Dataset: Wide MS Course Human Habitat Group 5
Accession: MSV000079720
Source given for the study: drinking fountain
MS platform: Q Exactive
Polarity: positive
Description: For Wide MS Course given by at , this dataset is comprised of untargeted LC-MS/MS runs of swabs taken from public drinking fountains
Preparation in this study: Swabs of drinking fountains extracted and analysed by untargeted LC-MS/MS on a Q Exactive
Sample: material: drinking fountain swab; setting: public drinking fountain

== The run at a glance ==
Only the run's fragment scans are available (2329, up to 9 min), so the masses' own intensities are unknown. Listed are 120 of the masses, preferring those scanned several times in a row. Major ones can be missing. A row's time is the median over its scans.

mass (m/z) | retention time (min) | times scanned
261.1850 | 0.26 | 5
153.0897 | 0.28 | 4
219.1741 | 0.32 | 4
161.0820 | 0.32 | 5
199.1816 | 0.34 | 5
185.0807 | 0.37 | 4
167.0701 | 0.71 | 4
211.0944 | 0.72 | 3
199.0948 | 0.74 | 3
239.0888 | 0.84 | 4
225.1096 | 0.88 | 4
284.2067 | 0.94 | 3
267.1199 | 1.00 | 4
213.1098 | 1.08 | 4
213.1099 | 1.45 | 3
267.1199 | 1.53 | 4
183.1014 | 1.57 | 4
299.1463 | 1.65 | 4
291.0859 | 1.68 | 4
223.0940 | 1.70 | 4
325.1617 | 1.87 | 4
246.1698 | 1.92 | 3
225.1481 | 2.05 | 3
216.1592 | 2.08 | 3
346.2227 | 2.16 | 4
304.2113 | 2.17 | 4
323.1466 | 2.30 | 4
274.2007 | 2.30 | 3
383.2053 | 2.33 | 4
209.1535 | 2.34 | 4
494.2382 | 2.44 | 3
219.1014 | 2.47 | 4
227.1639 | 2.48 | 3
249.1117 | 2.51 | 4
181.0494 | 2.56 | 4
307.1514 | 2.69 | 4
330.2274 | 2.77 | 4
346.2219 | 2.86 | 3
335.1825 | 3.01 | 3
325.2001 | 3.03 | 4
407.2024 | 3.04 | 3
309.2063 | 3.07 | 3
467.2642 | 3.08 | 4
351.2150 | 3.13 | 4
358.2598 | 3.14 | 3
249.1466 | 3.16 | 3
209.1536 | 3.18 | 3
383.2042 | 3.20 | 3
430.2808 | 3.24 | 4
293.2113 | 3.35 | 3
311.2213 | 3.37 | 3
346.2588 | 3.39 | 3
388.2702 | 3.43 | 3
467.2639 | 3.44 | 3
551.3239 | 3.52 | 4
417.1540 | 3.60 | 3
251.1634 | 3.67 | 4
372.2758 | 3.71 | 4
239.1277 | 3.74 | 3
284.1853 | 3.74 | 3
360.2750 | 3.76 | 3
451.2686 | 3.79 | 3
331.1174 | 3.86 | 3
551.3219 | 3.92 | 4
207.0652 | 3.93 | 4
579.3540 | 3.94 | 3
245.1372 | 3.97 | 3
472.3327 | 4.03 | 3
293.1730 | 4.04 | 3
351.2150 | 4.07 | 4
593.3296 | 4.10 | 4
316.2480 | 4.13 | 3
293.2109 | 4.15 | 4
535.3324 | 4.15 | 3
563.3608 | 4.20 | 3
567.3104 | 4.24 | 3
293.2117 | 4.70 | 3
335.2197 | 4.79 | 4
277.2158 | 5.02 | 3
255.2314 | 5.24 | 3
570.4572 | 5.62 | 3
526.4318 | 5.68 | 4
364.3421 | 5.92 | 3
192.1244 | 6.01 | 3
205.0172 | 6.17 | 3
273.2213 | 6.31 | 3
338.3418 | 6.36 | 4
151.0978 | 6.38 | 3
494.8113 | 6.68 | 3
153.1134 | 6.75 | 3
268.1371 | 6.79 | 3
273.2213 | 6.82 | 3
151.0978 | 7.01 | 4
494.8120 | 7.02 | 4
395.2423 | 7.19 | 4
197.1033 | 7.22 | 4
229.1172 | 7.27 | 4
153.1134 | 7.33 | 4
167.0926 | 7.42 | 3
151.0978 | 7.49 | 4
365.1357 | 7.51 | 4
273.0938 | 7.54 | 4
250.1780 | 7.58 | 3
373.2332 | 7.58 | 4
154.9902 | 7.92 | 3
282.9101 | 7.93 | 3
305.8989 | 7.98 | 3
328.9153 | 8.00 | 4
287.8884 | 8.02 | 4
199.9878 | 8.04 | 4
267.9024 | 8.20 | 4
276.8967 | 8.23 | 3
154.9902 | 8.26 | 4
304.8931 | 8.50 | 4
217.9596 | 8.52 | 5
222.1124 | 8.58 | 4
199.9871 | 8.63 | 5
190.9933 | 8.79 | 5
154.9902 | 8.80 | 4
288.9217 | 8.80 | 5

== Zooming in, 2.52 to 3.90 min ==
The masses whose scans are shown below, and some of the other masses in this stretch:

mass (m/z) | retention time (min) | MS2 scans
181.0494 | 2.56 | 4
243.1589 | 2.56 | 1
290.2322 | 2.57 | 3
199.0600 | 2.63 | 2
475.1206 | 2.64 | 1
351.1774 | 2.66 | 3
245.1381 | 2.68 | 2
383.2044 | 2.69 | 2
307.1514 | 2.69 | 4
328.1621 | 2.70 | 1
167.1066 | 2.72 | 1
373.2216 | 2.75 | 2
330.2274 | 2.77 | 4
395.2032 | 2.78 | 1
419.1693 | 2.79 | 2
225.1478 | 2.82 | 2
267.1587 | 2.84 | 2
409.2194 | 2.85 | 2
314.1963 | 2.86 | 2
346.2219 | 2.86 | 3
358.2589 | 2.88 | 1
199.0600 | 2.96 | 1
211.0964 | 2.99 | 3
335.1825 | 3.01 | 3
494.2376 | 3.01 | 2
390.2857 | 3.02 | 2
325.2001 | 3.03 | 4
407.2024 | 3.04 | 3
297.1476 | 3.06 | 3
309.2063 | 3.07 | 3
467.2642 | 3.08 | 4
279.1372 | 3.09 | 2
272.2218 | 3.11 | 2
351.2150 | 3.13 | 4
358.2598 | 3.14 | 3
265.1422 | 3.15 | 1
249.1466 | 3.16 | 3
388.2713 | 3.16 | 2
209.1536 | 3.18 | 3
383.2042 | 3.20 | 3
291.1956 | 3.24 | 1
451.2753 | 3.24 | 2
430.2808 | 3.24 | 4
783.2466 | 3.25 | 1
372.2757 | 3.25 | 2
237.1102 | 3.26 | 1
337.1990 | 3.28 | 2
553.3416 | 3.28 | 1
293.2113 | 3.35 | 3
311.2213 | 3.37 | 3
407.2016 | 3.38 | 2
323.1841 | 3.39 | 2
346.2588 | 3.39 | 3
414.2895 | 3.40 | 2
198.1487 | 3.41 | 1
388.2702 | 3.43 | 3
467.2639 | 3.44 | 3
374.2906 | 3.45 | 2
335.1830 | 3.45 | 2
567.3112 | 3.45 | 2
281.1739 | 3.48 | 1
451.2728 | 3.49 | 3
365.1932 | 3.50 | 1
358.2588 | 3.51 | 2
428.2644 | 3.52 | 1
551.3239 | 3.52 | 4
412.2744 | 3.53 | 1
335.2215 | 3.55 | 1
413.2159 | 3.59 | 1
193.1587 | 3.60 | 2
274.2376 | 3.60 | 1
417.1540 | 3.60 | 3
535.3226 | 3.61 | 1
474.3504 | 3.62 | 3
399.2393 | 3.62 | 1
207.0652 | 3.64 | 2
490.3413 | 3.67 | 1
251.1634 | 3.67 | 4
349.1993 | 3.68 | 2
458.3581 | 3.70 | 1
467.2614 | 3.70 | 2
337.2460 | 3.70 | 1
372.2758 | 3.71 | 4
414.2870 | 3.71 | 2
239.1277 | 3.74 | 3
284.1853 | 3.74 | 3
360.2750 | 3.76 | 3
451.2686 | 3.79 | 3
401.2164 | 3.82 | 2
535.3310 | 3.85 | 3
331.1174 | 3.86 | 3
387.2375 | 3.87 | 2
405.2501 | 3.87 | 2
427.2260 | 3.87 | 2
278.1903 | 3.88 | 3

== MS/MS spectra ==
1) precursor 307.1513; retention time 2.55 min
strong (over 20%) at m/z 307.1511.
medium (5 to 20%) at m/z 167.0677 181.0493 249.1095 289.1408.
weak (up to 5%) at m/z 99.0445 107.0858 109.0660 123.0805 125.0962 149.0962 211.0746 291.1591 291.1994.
Composition C15H24NaO5+; not identified further.
Peaks:
  99.0445 C5H7O2+
  107.0858 C8H11+
  149.0962 C10H13O+ (loss of C5H11NaO4)
  167.0677 C7H12NaO3+ (loss of C8H12O2)
  181.0493 C9H9O4+
  249.1095 C12H18NaO4+ (loss of C3H6O)
  289.1408 C15H22NaO4+ (loss of H2O)
  307.1511 precursor

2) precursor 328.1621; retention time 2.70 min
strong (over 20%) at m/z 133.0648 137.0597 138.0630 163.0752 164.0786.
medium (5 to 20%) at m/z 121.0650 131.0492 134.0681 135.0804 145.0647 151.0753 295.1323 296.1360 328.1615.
Best ion formula, uncertain: C20H23O4+. The selected precursor is its M+1 isotope peak.

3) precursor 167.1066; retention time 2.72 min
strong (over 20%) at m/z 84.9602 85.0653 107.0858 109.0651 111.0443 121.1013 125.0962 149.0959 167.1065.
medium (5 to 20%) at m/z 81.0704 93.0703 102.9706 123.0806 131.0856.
Likely formula C10H14O2 ([M+H]+, ion C10H15O2+).
Peaks:
  81.0704 C6H9+ (loss of C4H6O2)
  85.0653 C5H9O+ (loss of C5H6O)
  93.0703 C7H9+ (loss of C3H6O2)
  107.0858 C8H11+ (loss of C2H4O2)
  109.0651 C7H9O+ (loss of C3H6O)
  111.0443 C6H7O2+ (loss of C4H8)
  121.1013 C9H13+ (loss of CH2O2)
  131.0856 C10H11+ (loss of 2 H2O)
  149.0959 C10H13O+ (loss of H2O)
  167.1065 precursor

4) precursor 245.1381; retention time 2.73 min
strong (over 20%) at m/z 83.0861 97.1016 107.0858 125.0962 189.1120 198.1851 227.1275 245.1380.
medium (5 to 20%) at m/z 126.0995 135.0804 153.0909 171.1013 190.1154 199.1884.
Composition C12H21O5+; not identified further.
Peaks:
  83.0861 C6H11+ (loss of C6H10O5)
  97.1016 C7H13+ (loss of C5H8O5)
  107.0858 C8H11+ (loss of C4H10O5)
  135.0804 C9H11O+
  153.0909 C9H13O2+ (loss of C3H8O3)
  171.1013 C9H15O3+ (loss of C3H6O2)
  189.1120 C9H17O4+ (loss of C3H4O)
  227.1275 C12H19O4+ (loss of H2O)
  245.1380 precursor

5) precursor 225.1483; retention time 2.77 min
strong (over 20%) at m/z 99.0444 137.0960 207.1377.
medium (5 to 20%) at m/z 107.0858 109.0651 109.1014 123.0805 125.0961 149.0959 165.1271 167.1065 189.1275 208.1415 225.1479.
Likely formula C13H20O3 ([M+H]+, ion C13H21O3+).
Peaks:
  99.0444 C5H7O2+ (loss of C8H14O)
  107.0858 C8H11+ (loss of C5H10O3)
  109.0651 C7H9O+ (loss of C6H12O2)
  109.1014 C8H13+ (loss of C5H8O3)
  137.0960 C9H13O+ (loss of C4H8O2)
  149.0959 C10H13O+ (loss of C3H8O2)
  165.1271 C11H17O+ (loss of C2H4O2)
  167.1065 C10H15O2+ (loss of C3H6O)
  189.1275 C13H17O+ (loss of 2 H2O)
  207.1377 C13H19O2+ (loss of H2O)
  225.1479 precursor

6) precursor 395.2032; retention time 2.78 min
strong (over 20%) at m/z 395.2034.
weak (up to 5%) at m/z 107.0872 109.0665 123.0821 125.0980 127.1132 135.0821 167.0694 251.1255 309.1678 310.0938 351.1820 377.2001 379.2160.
Best ion formula, uncertain: C19H32NaO7+.

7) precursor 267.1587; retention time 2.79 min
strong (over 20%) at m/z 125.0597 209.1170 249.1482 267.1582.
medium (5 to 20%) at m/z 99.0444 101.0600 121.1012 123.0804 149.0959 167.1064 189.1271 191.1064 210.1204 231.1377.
Composition C15H23O4+; not identified further.
Peaks:
  99.0444 C5H7O2+ (loss of C10H16O2)
  101.0600 C5H9O2+ (loss of C10H14O2)
  121.1012 C9H13+ (loss of C6H10O4)
  125.0597 C7H9O2+ (loss of C8H14O2)
  149.0959 C10H13O+ (loss of C5H10O3)
  167.1064 C10H15O2+ (loss of C5H8O2)
  189.1271 C13H17O+ (loss of C2H6O3)
  191.1064 C12H15O2+ (loss of C3H8O2)
  209.1170 C12H17O3+ (loss of C3H6O)
  231.1377 C15H19O2+ (loss of 2 H2O)
  249.1482 C15H21O3+ (loss of H2O)
  267.1582 precursor

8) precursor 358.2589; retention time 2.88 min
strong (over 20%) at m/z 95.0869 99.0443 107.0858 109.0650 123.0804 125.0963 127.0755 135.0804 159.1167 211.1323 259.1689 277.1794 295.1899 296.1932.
Composition C19H36NO5+; not identified further.
Peaks:
  99.0443 C5H7O2+
  107.0858 C8H11+
  109.0650 C7H9O+
  127.0755 C7H11O2+
  135.0804 C9H11O+
  159.1167 C12H15+
  211.1323 C12H19O3+ (loss of C7H17NO2)
  259.1689 C17H23O2+
  277.1794 C17H25O3+
  295.1899 C17H27O4+

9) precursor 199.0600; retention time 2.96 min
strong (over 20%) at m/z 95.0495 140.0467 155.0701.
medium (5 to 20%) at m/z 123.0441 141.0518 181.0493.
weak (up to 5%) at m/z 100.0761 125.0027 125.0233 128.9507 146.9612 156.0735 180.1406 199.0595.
Syringic acid, C9H10O5, [M+H]+, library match (level 2). SMILES COc1cc(C(=O)O)cc(OC)c1O A positional isomer or stereoisomer could give the same spectrum. Belongs to Benzenoids / Benzene and substituted derivatives.
Peaks:
  95.0495 C6H7O+ (loss of C3H4O4)
  123.0441 C7H7O2+ (loss of C2H4O3)
  125.0233 C6H5O3+ (loss of C3H6O2)
  140.0467 C7H8O3+•
  155.0701 C8H11O3+ (loss of CO2)
  181.0493 C9H9O4+ (loss of H2O)
  199.0595 precursor

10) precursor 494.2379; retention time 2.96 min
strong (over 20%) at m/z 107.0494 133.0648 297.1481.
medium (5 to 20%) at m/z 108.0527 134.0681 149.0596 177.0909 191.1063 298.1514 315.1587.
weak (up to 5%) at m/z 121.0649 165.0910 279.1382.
[M+NH4]+ of 1,7-bis(4-hydroxyphenyl)-5-[(2R,3R,4S,5S,6R)-3,4,5-trihydroxy-6-(hydroxymethyl)oxan-2-yl]oxyheptan-3-one (C25H32O9); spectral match. O=C(CCc1ccc(O)cc1)CC(CCc1ccc(O)cc1)OC1OC(CO)C(O)C(O)C1O Stereochemistry is not determined. Compound class: Phenylpropanoids and polyketides / Diarylheptanoids.
Peaks:
  107.0494 C7H7O+
  121.0649 C8H9O+
  133.0648 C9H9O+
  149.0596 C9H9O2+
  165.0910 C10H13O2+
  177.0909 C11H13O2+
  191.1063 C12H15O2+
  297.1481 C19H21O3+ (loss of C6H15NO6)
  315.1587 C19H23O4+ (loss of C6H13NO5)

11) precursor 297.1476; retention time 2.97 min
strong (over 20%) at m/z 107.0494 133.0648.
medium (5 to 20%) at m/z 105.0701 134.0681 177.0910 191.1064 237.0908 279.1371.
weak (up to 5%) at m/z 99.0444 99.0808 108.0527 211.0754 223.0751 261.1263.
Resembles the [M+H-H2O]+ spectrum of Enterolactone (O=C1OCC(Cc2cccc(O)c2)C1Cc1cccc(O)c1, m/z 281.1172); the precursor differs by +CH4. That gives C19H21O3+. The link is tentative.
Peaks:
  105.0701 C8H9+ (loss of C11H12O3)
  107.0494 C7H7O+ (loss of C12H14O2)
  133.0648 C9H9O+ (loss of C10H12O2)

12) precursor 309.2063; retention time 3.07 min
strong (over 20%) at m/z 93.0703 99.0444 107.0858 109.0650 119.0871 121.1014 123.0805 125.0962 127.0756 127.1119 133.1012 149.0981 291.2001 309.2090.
Composition C18H29O4+; not identified further.
Peaks:
  93.0703 C7H9+
  99.0444 C5H7O2+
  107.0858 C8H11+
  109.0650 C7H9O+
  121.1014 C9H13+ (loss of C9H16O4)
  127.0756 C7H11O2+ (loss of C11H18O2)
  127.1119 C8H15O+ (loss of C10H14O3)
  133.1012 C10H13+ (loss of C8H16O4)
  309.2090 precursor

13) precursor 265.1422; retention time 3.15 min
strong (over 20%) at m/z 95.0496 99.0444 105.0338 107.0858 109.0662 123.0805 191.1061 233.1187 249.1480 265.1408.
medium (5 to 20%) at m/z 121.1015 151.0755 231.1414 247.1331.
Losses from the precursor: H2O to 247.1331. Small ions: 121.1015 C9H13+, 107.0858 C8H11+, 99.0444 C5H7O2+, 95.0496 C6H7O+. Candidate ion formulas, none certain: C15H21O4+ 0.49. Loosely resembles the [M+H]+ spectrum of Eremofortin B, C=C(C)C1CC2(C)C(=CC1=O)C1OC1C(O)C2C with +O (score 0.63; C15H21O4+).

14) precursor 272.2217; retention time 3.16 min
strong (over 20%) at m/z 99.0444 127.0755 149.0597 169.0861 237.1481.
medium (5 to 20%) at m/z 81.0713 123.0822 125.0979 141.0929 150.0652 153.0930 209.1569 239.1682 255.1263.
Composition C15H30NO3+; not identified further. A better scan would help confirm this.

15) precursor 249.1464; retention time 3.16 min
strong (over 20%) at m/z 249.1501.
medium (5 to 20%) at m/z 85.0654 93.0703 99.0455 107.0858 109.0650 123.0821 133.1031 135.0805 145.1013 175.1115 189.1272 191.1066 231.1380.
Small ions: 109.0650 C7H9O+, 107.0858 C8H11+, 93.0703 C7H9+, 85.0654 C5H9O+.

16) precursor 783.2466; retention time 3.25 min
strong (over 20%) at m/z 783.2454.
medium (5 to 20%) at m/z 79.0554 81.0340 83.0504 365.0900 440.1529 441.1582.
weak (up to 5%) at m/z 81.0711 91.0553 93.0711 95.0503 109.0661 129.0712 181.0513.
Composition C37H44NaO17+; not identified further. Another ion of the same compound would help confirm this.

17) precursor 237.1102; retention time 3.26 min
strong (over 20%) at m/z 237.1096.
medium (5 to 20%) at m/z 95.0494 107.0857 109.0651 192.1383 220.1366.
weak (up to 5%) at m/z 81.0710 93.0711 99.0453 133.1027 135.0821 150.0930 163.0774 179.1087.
Best ion formula, uncertain: C11H18NaO4+. Another ion of the same compound would help confirm this.

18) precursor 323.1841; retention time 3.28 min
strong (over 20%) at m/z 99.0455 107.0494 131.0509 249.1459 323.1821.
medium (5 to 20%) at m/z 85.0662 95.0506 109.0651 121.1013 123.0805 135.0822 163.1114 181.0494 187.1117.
Small ions: 121.1013 C9H13+, 109.0651 C7H9O+, 107.0494 C7H7O+.

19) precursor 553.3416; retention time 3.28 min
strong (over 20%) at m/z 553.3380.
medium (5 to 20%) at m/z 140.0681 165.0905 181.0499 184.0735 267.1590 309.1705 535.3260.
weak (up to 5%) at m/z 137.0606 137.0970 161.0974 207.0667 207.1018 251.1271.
Small ions: 137.0606 C8H9O2+.

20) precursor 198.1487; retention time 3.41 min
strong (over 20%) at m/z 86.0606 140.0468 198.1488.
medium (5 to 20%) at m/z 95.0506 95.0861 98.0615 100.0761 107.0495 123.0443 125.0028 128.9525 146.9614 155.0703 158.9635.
Best ion formula, uncertain: C11H20NO2+. The call may need more than this one scan.

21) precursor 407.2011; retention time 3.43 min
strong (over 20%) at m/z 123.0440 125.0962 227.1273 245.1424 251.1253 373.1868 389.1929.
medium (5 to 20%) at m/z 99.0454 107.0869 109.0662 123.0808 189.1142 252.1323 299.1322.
Small ions: 123.0440 C7H7O2+.

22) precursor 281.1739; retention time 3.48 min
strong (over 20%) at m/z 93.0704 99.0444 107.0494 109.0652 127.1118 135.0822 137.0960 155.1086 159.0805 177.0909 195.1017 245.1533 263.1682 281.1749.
Composition C16H25O4+; not identified further.

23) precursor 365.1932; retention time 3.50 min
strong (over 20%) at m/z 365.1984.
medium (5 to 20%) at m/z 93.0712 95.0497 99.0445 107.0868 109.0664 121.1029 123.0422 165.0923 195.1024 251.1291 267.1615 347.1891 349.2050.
Small ions: 99.0445 C5H7O2+, 95.0497 C6H7O+.

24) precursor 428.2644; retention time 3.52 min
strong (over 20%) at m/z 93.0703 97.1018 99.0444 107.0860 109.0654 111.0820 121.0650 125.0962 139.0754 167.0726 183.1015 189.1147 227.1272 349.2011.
Best ion formula, uncertain: C22H38NO7+.
Peaks:
  93.0703 C7H9+
  97.1018 C7H13+
  99.0444 C5H7O2+
  107.0860 C8H11+
  109.0654 C7H9O+
  121.0650 C8H9O+
  139.0754 C8H11O2+
  167.0726 C12H9N+•
  183.1015 C10H15O3+
  189.1147 C12H15NO+•
  227.1272 C12H19O4+
  349.2011 C20H29O5+

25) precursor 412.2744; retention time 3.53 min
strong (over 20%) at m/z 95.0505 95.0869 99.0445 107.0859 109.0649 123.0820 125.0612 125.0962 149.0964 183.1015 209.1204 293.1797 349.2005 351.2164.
Small ions: 149.0964 C10H13O+, 109.0649 C7H9O+, 107.0859 C8H11+, 99.0445 C5H7O2+.

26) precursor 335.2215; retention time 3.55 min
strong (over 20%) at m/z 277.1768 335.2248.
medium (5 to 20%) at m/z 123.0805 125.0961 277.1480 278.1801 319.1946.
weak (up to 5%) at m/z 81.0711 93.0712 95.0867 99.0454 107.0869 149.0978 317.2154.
Unknown.

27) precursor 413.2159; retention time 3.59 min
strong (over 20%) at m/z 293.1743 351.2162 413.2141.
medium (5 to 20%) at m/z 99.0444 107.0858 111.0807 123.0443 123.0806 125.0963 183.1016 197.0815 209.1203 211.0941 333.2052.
Small ions: 123.0443 C7H7O2+, 111.0807 C7H11O+, 107.0858 C8H11+, 99.0444 C5H7O2+. Candidate ion formulas, none certain: C21H33O8+ 0.49.

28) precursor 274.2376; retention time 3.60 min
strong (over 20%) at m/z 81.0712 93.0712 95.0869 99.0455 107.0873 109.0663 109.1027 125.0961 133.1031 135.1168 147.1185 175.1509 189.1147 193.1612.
No confident match or formula.

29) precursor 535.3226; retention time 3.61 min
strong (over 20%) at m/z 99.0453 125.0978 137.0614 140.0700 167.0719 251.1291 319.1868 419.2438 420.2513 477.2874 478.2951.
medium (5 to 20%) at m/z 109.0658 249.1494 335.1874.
No annotation.

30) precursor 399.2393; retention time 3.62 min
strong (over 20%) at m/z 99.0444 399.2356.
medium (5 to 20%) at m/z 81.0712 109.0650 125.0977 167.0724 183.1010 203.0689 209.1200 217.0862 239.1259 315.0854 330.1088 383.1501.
Small ions: 109.0650 C7H9O+, 99.0444 C5H7O2+.

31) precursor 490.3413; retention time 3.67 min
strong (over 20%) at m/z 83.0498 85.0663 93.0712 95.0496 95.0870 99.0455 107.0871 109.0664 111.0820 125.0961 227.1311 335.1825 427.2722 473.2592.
Small ions: 95.0496 C6H7O+, 83.0498 C5H7O+.

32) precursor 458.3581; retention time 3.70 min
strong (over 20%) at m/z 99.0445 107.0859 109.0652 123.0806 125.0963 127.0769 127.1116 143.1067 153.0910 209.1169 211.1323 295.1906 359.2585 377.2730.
Small ions: 143.1067 C8H15O2+, 109.0652 C7H9O+, 107.0859 C8H11+, 99.0445 C5H7O2+. Candidate ion formulas, none certain: C24H48N3O5+ 0.09.

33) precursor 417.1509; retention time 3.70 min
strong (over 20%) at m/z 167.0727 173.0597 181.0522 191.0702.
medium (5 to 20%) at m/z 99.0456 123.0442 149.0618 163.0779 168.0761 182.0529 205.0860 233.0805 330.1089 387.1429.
Small ions: 123.0442 C7H7O2+.

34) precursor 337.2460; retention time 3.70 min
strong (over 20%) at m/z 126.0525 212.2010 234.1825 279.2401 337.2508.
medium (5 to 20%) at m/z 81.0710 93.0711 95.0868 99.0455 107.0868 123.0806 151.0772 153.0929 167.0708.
Tentatively 2-[3-(decanoylamino)propyl-dimethylazaniumyl]acetate, CCCCCCCCCC(=O)NCCC[N+](C)(C)CC(=O)[O-] (C17H34N2O3, [M+Na]+). Another ion of the same compound would help confirm this.
Peaks:
  126.0525 C4H9NNaO2+
  167.0708 C9H11O3+
  212.2010 C13H26NO+ (loss of C4H8NNaO2)
  234.1825 C13H25NNaO+ (loss of C4H9NO2)
  279.2401 C15H32N2NaO+ (loss of C2H2O2)

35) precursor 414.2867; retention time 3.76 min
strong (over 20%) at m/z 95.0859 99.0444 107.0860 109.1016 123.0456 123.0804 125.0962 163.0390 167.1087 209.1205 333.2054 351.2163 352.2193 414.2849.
Small ions: 109.1016 C8H13+, 107.0860 C8H11+, 99.0444 C5H7O2+, 95.0859 C7H11+.

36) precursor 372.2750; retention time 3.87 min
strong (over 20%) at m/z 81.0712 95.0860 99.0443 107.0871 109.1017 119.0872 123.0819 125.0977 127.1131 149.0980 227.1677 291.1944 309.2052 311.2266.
Small ions: 109.1017 C8H13+, 99.0443 C5H7O2+, 95.0860 C7H11+.

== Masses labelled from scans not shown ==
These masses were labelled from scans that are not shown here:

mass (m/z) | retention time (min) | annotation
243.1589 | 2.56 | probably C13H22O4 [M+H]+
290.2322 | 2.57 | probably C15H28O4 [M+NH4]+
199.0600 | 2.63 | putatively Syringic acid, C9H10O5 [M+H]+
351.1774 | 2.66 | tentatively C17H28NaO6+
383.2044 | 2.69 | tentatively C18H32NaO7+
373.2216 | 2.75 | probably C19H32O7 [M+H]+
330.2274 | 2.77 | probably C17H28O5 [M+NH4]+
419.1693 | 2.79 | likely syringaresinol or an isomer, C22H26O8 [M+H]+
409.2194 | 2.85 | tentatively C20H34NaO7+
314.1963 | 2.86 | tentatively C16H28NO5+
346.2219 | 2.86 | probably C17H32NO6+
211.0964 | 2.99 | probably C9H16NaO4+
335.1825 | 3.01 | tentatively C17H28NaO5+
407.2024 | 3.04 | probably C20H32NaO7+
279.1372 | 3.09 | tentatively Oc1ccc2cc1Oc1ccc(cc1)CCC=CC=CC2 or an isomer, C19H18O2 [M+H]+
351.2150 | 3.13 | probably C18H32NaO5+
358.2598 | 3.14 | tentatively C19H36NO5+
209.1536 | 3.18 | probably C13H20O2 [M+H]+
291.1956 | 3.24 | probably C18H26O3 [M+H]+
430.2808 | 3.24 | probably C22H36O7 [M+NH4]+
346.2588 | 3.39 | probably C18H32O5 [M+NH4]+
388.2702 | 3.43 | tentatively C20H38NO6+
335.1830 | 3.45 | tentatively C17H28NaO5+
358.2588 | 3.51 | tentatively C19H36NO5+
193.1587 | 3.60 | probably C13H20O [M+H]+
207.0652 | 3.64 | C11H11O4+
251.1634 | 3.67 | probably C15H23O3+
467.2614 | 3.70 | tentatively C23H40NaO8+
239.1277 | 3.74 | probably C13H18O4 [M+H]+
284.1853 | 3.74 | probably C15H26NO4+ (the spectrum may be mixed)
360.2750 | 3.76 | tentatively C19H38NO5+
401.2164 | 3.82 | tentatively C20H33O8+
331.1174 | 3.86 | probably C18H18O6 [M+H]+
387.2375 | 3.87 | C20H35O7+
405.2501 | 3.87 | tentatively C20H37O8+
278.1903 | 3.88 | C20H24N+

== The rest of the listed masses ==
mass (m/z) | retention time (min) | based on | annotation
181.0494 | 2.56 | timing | probably [M+H-H2O]+ of the molecule that gives 199.0600 (putatively Syringic acid)
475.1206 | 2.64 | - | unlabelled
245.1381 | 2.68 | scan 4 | C12H21O5+
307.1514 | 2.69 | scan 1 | C15H24NaO5+
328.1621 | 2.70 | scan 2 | perhaps an isotope peak of C20H23O4+
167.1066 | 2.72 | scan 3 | probably C10H14O2 [M+H]+
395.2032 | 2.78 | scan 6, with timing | probably [M+Na]+ of the molecule that gives 373.2216 (C19H32O7)
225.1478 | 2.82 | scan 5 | probably C13H20O3 [M+H]+
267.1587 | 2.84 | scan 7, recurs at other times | C15H23O4+ (perhaps background, or a peak's tail)
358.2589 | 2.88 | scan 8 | C19H36NO5+
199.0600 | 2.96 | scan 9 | putatively Syringic acid, C9H10O5 [M+H]+
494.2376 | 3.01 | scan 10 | putatively 1,7-bis(4-hydroxyphenyl)-5-[(2R,3R,4S,5S,6R)-3,4,5-trihydroxy-6-(hydroxymethyl)oxan-2-yl]oxyheptan-3-one or an isomer, C25H32O9 [M+NH4]+
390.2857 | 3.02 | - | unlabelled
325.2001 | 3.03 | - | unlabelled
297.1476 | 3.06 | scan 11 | C19H21O3+
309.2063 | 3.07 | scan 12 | C18H29O4+
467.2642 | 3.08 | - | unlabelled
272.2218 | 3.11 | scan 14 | probably C15H30NO3+
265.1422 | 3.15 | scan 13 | unlabelled
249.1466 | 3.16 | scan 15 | unlabelled
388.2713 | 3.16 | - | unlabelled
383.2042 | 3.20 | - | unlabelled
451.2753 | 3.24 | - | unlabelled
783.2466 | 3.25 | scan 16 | probably C37H44NaO17+
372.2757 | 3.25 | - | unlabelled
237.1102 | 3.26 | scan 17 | tentatively C11H18NaO4+
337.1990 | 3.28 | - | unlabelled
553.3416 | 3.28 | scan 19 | unlabelled
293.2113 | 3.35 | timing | probably [M+H-2H2O]+ of the molecule that gives 346.2588 (C18H32O5)
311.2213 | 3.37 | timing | probably [M+H-H2O]+ of the molecule that gives 346.2588 (C18H32O5)
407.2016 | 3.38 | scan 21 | unlabelled
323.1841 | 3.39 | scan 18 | unlabelled
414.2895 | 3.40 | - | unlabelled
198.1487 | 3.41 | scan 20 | tentatively C11H20NO2+
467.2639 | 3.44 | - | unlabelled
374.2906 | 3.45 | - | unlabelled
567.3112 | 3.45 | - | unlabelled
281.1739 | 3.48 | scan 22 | probably C16H25O4+
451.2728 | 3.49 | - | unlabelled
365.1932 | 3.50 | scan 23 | unlabelled
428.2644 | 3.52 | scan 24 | tentatively C22H38NO7+
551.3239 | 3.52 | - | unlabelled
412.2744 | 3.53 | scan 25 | unlabelled
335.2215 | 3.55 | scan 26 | unlabelled
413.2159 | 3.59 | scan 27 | unlabelled
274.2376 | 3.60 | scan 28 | unlabelled
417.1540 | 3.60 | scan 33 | unlabelled
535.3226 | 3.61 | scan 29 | unlabelled
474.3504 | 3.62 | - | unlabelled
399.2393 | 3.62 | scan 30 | unlabelled
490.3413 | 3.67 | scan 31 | unlabelled
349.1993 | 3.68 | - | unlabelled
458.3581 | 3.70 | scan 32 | unlabelled
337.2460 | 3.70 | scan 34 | tentatively 2-[3-(decanoylamino)propyl-dimethylazaniumyl]acetate, C17H34N2O3 [M+Na]+, usually a lab contaminant
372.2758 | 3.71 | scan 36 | unlabelled
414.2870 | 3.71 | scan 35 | unlabelled
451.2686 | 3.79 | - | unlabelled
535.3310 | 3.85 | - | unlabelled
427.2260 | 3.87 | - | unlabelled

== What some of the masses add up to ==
- At 2.63 min, 2 masses probably come from one molecule, putatively Syringic acid (C9H10O5): 199.0600 [M+H]+ and 181.0494 [M+H-H2O]+.
- At 2.75 min, 2 masses probably come from one molecule, C19H32O7: 373.2216 [M+H]+ and 395.2032 [M+Na]+.
- At 3.39 min, 3 masses probably come from one molecule, C18H32O5: 346.2588 [M+NH4]+, 311.2213 [M+H-H2O]+ and 293.2113 [M+H-2H2O]+.